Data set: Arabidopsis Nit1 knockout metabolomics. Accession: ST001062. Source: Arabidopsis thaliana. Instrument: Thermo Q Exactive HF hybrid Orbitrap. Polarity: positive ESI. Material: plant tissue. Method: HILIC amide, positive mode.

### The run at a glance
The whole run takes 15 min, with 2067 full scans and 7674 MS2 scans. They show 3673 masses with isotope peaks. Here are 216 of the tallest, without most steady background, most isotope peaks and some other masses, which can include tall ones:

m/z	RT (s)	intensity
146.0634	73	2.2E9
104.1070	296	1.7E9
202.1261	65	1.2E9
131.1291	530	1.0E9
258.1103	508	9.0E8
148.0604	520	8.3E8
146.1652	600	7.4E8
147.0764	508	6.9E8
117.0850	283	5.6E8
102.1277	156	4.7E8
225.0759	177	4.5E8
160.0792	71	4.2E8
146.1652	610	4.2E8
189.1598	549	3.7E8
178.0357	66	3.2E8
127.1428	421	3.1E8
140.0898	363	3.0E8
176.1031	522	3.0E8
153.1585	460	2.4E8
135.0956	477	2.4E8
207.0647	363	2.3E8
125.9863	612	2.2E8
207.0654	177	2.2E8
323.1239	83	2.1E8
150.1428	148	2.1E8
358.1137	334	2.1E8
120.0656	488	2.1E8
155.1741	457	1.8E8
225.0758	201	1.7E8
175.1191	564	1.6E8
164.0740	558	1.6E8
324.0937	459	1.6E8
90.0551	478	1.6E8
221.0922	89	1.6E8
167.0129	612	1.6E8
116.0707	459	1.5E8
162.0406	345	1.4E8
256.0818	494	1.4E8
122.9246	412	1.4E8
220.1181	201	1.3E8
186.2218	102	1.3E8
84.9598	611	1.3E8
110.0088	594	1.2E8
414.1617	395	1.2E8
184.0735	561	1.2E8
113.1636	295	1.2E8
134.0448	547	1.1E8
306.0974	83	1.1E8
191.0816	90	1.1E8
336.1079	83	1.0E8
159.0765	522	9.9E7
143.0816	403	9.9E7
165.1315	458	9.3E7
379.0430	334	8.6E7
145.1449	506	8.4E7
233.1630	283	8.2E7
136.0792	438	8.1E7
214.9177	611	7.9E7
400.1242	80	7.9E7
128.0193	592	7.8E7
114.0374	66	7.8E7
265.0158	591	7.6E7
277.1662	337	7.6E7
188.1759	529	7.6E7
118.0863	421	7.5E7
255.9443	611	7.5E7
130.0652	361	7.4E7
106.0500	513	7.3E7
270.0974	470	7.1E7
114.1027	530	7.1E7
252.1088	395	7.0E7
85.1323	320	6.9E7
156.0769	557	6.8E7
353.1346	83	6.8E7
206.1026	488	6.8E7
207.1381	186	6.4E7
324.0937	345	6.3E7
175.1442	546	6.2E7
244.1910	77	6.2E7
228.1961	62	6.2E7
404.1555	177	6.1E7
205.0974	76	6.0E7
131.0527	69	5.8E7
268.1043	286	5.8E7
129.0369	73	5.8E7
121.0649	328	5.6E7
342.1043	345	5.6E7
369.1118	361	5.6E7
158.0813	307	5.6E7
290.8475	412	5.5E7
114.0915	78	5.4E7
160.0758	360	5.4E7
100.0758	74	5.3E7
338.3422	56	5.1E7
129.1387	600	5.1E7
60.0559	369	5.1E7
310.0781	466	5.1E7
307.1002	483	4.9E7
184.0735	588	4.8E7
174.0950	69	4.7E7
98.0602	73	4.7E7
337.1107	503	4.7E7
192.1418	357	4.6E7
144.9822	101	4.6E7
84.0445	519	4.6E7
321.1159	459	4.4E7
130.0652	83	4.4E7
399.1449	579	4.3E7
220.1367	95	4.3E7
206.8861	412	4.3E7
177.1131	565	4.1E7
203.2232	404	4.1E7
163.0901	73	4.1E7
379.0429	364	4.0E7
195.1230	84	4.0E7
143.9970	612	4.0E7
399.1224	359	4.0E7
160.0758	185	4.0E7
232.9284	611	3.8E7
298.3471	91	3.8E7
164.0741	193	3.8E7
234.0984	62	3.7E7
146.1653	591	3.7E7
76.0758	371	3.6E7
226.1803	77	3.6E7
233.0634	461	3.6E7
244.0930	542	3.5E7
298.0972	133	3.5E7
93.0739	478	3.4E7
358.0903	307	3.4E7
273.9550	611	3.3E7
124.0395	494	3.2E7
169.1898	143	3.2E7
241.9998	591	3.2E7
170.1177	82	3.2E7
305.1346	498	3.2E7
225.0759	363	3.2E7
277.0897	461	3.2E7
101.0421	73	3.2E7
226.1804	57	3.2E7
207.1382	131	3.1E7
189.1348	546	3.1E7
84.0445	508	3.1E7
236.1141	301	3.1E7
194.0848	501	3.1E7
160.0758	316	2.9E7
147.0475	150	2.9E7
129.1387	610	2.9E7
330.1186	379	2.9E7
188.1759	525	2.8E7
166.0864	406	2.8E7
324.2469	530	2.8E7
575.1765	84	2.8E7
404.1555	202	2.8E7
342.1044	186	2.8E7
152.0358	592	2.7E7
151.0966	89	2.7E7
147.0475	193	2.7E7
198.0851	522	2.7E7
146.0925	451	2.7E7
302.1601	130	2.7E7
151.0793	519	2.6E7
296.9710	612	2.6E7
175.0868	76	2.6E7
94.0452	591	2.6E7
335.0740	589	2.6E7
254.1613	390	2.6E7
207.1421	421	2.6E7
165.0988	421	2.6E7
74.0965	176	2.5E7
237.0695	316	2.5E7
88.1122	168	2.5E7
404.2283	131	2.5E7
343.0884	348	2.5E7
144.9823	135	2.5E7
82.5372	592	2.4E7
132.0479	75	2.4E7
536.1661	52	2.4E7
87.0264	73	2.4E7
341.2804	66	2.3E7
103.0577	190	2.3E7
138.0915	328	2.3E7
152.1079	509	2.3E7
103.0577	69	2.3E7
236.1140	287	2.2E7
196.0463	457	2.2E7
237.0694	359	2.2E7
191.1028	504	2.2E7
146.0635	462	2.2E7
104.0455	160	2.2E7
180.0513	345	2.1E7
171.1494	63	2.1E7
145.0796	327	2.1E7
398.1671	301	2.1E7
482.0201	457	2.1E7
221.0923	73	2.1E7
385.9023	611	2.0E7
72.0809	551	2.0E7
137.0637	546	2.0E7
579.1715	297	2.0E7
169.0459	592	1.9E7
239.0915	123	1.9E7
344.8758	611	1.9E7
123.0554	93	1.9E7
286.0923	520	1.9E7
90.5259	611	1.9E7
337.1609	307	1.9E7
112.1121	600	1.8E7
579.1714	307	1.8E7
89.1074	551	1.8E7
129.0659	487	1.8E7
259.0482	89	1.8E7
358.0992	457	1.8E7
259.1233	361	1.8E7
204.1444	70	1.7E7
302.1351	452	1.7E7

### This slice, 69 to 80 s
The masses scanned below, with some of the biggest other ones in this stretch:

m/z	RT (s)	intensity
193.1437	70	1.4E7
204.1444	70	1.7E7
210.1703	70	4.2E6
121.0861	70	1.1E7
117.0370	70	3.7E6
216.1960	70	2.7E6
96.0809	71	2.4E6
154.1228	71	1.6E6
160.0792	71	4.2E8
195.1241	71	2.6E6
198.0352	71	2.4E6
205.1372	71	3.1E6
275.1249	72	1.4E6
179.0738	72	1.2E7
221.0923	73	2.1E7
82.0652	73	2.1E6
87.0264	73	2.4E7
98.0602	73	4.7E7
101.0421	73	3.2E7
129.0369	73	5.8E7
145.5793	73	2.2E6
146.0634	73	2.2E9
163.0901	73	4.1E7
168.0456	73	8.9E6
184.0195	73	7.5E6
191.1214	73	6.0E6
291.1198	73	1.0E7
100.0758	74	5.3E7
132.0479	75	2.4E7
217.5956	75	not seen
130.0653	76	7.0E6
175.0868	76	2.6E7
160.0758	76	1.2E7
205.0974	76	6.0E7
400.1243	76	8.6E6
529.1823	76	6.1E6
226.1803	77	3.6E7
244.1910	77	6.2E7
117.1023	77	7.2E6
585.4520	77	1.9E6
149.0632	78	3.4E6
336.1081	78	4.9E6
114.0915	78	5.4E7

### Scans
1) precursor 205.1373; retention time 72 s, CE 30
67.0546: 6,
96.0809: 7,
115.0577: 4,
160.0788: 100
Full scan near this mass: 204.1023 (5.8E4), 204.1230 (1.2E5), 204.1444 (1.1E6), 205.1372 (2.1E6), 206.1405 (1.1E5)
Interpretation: Ion formula probably C9H21N2OS+.
Fragment ions:
160.0788 = C7H14NOS+
115.0577 = C6H11S+
96.0809 = C6H10N+
67.0546 = C5H7+

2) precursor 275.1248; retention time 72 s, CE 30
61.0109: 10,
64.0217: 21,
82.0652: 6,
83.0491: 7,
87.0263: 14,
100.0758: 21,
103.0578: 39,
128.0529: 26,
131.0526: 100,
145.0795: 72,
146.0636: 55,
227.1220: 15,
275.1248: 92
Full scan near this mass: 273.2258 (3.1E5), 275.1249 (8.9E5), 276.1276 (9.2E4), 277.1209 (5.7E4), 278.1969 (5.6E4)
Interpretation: C12H23N2OS2+; most likely C12H22N2OS2 as [M+H]+. No structure assigned.
Fragment ions:
275.1248 = C12H23N2OS2+ precursor
227.1220 = C11H19N2OS+
146.0636 = C6H12NOS+
145.0795 = C6H13N2S+
131.0526 = C6H11OS+
128.0529 = C6H10NS+
103.0578 = C5H11S+
100.0758 = C5H10NO+
87.0263 = C4H7S+
83.0491 = C5H7O+
82.0652 = C5H8N+
64.0217 = CH6NS+
61.0109 = C2H5S+

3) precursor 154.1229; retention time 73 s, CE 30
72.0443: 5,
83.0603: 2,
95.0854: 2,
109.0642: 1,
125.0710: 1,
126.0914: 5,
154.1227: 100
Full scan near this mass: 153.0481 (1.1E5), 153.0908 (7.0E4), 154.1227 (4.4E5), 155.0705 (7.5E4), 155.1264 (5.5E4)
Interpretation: The ion is C9H16NO+.
Fragment ions:
154.1227 = C9H16NO+ precursor
126.0914 = C7H12NO+
109.0642 = C7H9O+
95.0854 = C7H11+
72.0443 = C3H6NO+

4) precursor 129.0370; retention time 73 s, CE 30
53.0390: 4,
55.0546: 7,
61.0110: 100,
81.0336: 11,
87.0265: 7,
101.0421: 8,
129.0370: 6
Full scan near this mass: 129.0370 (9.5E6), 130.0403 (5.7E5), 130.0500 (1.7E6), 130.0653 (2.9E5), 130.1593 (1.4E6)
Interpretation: The ion is C6H9OS+.
Fragment ions:
129.0370 = C6H9OS+ precursor
101.0421 = C5H9S+
87.0265 = C4H7S+
81.0336 = C5H5O+
61.0110 = C2H5S+
55.0546 = C4H7+
53.0390 = C4H5+

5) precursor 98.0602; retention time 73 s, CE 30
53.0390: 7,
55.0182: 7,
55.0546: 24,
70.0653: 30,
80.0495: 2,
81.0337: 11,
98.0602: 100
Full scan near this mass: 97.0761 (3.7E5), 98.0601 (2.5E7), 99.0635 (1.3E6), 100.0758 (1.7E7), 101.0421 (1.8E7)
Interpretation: The ion is C5H8NO+. Possibly formed in the source.
Fragment ions:
98.0602 = C5H8NO+ precursor
81.0337 = C5H5O+
80.0495 = C5H6N+
70.0653 = C4H8N+
55.0546 = C4H7+
55.0182 = C3H3O+
53.0390 = C4H5+

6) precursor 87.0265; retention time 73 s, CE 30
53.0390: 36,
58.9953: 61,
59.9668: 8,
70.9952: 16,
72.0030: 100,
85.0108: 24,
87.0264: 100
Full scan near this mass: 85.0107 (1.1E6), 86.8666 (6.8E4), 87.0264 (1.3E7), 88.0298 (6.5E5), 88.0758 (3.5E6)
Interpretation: The ion is C4H7S+. Possibly formed in the source.
Fragment ions:
87.0264 = C4H7S+ precursor
70.9952 = C3H3S+
58.9953 = C2H3S+
53.0390 = C4H5+

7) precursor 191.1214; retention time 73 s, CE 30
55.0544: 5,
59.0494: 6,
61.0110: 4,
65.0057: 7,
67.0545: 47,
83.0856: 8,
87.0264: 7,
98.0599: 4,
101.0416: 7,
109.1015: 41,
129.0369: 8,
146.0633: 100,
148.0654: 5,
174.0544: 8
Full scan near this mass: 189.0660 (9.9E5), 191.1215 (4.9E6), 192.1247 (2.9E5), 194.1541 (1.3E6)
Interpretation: The ion is C8H19N2OS+. Another ion of the same compound would help confirm this.
Fragment ions:
146.0633 = C6H12NOS+
109.1015 = C8H13+
101.0416 = C5H9S+
98.0599 = C5H8NO+
87.0264 = C4H7S+
83.0856 = C6H11+
67.0545 = C5H7+
65.0057 = CH5OS+
61.0110 = C2H5S+
59.0494 = C3H7O+
55.0544 = C4H7+

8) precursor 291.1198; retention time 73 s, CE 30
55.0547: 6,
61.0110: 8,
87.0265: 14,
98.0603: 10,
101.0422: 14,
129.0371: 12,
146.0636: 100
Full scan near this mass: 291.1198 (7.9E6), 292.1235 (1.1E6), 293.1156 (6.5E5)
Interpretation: The ion is C12H23N2O2S2+.
Fragment ions:
146.0636 = C6H12NOS+
129.0371 = C6H9OS+
101.0422 = C5H9S+
98.0603 = C5H8NO+
87.0265 = C4H7S+
61.0110 = C2H5S+
55.0547 = C4H7+

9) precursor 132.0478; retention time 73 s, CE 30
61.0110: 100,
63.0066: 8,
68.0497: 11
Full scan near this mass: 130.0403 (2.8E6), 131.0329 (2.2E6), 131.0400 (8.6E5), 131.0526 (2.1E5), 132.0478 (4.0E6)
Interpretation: C5H10NOS+; most likely C5H9NOS as [M+H]+. No structure assigned.
Structure candidates for C5H9NOS [M+H]+, most likely first:
3-cyanopropyl-methyl-oxidosulfanium, C[S+]([O-])CCCC#N: 10%
N-(methylsulfanylmethyl)prop-2-enamide, C=CC(=O)NCSC: 3%
none of these: 87%
Fragment ions:
68.0497 = C4H6N+
61.0110 = C2H5S+

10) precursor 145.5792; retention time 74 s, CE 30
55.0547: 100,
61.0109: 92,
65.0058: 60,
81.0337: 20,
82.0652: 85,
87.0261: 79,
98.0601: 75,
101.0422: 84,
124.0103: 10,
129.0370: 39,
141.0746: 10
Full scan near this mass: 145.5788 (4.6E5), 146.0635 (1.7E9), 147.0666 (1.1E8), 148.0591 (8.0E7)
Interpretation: No confident formula. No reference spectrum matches. The spectrum may be mixed.

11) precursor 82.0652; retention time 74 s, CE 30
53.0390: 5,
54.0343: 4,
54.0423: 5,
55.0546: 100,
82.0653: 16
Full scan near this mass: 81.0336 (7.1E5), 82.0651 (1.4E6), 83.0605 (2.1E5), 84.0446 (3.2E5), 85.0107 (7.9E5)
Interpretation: The ion is C5H8N+. Likely class: Organonitrogen compounds. Possibly formed in the source.
Fragment ions:
82.0653 = C5H8N+ precursor
55.0546 = C4H7+
54.0343 = C3H4N+
53.0390 = C4H5+

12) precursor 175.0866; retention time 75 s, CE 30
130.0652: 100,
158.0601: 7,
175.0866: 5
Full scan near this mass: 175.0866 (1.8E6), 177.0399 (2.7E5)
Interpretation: C10H11N2O+; most likely C10H10N2O as [M+H]+. No structure assigned.
Fragment ions:
175.0866 = C10H11N2O+ precursor
158.0601 = C10H8NO+
130.0652 = C9H8N+

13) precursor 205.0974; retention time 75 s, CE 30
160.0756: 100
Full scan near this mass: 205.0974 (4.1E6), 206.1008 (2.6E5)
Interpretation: C11H13N2O2+; most likely C11H12N2O2 as [M+H]+. No structure assigned.
Fragment ions:
160.0756 = C10H10NO+

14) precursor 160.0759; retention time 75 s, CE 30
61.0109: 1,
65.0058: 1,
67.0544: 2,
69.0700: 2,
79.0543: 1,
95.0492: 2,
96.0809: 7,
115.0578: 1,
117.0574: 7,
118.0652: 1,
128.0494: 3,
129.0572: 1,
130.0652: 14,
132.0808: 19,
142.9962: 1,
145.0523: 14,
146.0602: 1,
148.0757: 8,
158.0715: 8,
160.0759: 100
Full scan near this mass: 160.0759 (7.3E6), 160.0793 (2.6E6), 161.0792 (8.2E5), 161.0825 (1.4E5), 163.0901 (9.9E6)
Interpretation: Elutes with scan 13, whose fragments include this mass, so it may be a piece formed before the scan. Going by this scan only: The ion is C10H10NO+.
Fragment ions:
146.0602 = C9H8NO+
145.0523 = C9H7NO+•
132.0808 = C9H10N+
130.0652 = C9H8N+
128.0494 = C9H6N+
118.0652 = C8H8N+
117.0574 = C8H7N+•
95.0492 = C6H7O+
79.0543 = C6H7+
67.0544 = C5H7+

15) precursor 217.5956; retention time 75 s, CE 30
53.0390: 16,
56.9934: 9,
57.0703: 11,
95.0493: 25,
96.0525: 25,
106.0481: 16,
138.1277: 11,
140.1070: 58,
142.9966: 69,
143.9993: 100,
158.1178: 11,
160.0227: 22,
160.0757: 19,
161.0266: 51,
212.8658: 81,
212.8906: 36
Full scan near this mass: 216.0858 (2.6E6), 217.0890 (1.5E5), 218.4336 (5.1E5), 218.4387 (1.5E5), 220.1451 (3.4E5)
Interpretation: No confident formula. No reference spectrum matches.

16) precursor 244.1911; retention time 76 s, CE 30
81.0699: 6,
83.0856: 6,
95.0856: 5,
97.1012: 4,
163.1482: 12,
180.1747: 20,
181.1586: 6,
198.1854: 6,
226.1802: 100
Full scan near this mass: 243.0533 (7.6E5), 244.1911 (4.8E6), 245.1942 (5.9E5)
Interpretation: C13H26NO3+; most likely C13H25NO3 as [M+H]+. No structure assigned. Likely class: Fatty Acyls.
Structure candidates for C13H25NO3 [M+H]+, most likely first:
13-amino-13-oxotridecanoic acid, NC(=O)CCCCCCCCCCCC(=O)O (in silico): 21%
none of these: 79%
Fragment ions:
226.1802 = C13H24NO2+
198.1854 = C12H24NO+
181.1586 = C12H21O+
180.1747 = C12H22N+
163.1482 = C12H19+
97.1012 = C7H13+
95.0856 = C7H11+
83.0856 = C6H11+
81.0699 = C6H9+

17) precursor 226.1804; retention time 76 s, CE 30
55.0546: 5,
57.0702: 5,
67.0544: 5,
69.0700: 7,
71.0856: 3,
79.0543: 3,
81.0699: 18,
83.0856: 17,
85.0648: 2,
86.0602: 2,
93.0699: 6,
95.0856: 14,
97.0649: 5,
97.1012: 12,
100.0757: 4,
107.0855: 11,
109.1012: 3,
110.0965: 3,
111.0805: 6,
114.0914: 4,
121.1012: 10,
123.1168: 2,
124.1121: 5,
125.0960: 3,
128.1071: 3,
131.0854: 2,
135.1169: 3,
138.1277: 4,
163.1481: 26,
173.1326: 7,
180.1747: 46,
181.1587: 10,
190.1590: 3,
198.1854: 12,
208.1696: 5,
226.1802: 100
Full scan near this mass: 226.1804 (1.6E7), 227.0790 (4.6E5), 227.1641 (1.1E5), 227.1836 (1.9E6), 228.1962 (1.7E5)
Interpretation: Appears at about the same time as scan 16, and together they fit one molecule, C13H25NO3, as [M+H]+ there and [M+H-H2O]+ here. So this ion is probably C13H24NO2+.
Fragment ions:
226.1802 = C13H24NO2+ precursor
181.1587 = C12H21O+
180.1747 = C12H22N+
163.1481 = C12H19+
138.1277 = C9H16N+
135.1169 = C10H15+
128.1071 = C7H14NO+
125.0960 = C8H13O+
124.1121 = C8H14N+
123.1168 = C9H15+
121.1012 = C9H13+
114.0914 = C6H12NO+
111.0805 = C7H11O+
110.0965 = C7H12N+
109.1012 = C8H13+
107.0855 = C8H11+
100.0757 = C5H10NO+
97.1012 = C7H13+
97.0649 = C6H9O+
95.0856 = C7H11+
93.0699 = C7H9+
85.0648 = C5H9O+
83.0856 = C6H11+
81.0699 = C6H9+
79.0543 = C6H7+
71.0856 = C5H11+
69.0700 = C5H9+
67.0544 = C5H7+
57.0702 = C4H9+
55.0546 = C4H7+

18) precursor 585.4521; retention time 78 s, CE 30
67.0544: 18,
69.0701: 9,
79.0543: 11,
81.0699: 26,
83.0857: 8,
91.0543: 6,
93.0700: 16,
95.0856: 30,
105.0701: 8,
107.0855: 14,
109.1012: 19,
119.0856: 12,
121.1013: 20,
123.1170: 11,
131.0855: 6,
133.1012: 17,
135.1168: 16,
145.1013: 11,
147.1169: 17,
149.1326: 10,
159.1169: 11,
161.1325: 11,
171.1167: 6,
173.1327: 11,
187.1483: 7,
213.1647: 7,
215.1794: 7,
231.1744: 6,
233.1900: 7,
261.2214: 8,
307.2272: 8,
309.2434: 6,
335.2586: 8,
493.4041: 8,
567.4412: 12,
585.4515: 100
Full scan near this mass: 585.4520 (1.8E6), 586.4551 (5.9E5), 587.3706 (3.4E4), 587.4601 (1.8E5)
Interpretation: Ion formula probably C37H61O5+.
Fragment ions:
585.4515 = C37H61O5+ precursor
567.4412 = C37H59O4+
493.4041 = C34H53O2+
335.2586 = C21H35O3+
309.2434 = C19H33O3+
307.2272 = C19H31O3+
261.2214 = C18H29O+
233.1900 = C16H25O+
231.1744 = C16H23O+
215.1794 = C16H23+
213.1647 = C16H21+
187.1483 = C14H19+
173.1327 = C13H17+
171.1167 = C13H15+
161.1325 = C12H17+
159.1169 = C12H15+
149.1326 = C11H17+
147.1169 = C11H15+
145.1013 = C11H13+
135.1168 = C10H15+
133.1012 = C10H13+
131.0855 = C10H11+
123.1170 = C9H15+
121.1013 = C9H13+
119.0856 = C9H11+
109.1012 = C8H13+
107.0855 = C8H11+
105.0701 = C8H9+
95.0856 = C7H11+
93.0700 = C7H9+
91.0543 = C7H7+
83.0857 = C6H11+
81.0699 = C6H9+
79.0543 = C6H7+
69.0701 = C5H9+
67.0544 = C5H7+

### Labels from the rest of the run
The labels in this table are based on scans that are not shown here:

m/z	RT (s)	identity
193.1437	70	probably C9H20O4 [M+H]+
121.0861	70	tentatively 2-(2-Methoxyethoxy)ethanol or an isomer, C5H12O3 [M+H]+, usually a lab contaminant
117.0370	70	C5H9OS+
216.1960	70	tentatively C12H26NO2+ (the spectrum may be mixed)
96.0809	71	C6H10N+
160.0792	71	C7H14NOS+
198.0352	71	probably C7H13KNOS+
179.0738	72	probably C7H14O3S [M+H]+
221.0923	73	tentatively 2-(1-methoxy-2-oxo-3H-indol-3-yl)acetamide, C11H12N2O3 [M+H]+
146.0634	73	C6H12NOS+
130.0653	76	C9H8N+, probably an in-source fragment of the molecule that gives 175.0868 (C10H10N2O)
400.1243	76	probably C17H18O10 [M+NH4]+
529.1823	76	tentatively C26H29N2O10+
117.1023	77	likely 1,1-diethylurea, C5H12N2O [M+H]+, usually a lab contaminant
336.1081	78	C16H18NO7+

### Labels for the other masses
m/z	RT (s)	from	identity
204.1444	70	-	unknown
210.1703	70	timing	probably [M+NH4]+ of the molecule that gives 193.1437 (C9H20O4)
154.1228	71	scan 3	C9H16NO+
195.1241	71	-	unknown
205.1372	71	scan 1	tentatively C9H21N2OS+
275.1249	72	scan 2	probably C12H22N2OS2 [M+H]+
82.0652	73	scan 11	C5H8N+
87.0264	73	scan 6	C4H7S+
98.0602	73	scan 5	C5H8NO+
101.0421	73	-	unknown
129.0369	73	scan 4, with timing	probably [M+H-NH3]+ of the molecule that gives 146.0634 (C6H11NOS)
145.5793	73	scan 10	unknown
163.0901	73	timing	probably [M+NH4]+ of the molecule that gives 146.0634 (C6H11NOS)
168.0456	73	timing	probably [M+Na]+ of the molecule that gives 146.0634 (C6H11NOS)
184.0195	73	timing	probably [M+K]+ of the molecule that gives 146.0634 (C6H11NOS)
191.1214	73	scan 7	probably C8H19N2OS+
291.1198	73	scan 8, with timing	probably [2M+H]+ of the molecule that gives 146.0634 (C6H11NOS)
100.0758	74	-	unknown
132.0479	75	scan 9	probably C5H9NOS [M+H]+
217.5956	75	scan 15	unknown
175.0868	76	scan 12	probably C10H10N2O [M+H]+
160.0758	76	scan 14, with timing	C10H10NO+, probably an in-source fragment of the molecule that gives 205.0974 (C11H12N2O2)
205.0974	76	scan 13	probably C11H12N2O2 [M+H]+
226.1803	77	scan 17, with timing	probably [M+H-H2O]+ of the molecule that gives 244.1910 (C13H25NO3)
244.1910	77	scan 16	probably C13H25NO3 [M+H]+
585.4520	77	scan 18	tentatively C37H61O5+
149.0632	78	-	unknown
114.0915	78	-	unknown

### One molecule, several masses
- At 70 s, 2 masses probably come from one molecule, C9H20O4: 193.1437 [M+H]+ and 210.1703 [M+NH4]+.
- At 73 s, 6 masses probably come from one molecule, C6H11NOS: 146.0634 [M+H]+, 168.0456 [M+Na]+, 163.0901 [M+NH4]+, 184.0195 [M+K]+, 291.1198 [2M+H]+ and 129.0369 [M+H-NH3]+.
- At 76 s, 2 masses probably come from one molecule, C10H10N2O: 175.0868 [M+H]+ and 130.0653 fragment.
- At 76 s, 2 masses probably come from one molecule, C11H12N2O2: 205.0974 [M+H]+ and 160.0758 fragment.
- At 77 s, 2 masses probably come from one molecule, C13H25NO3: 244.1910 [M+H]+ and 226.1803 [M+H-H2O]+.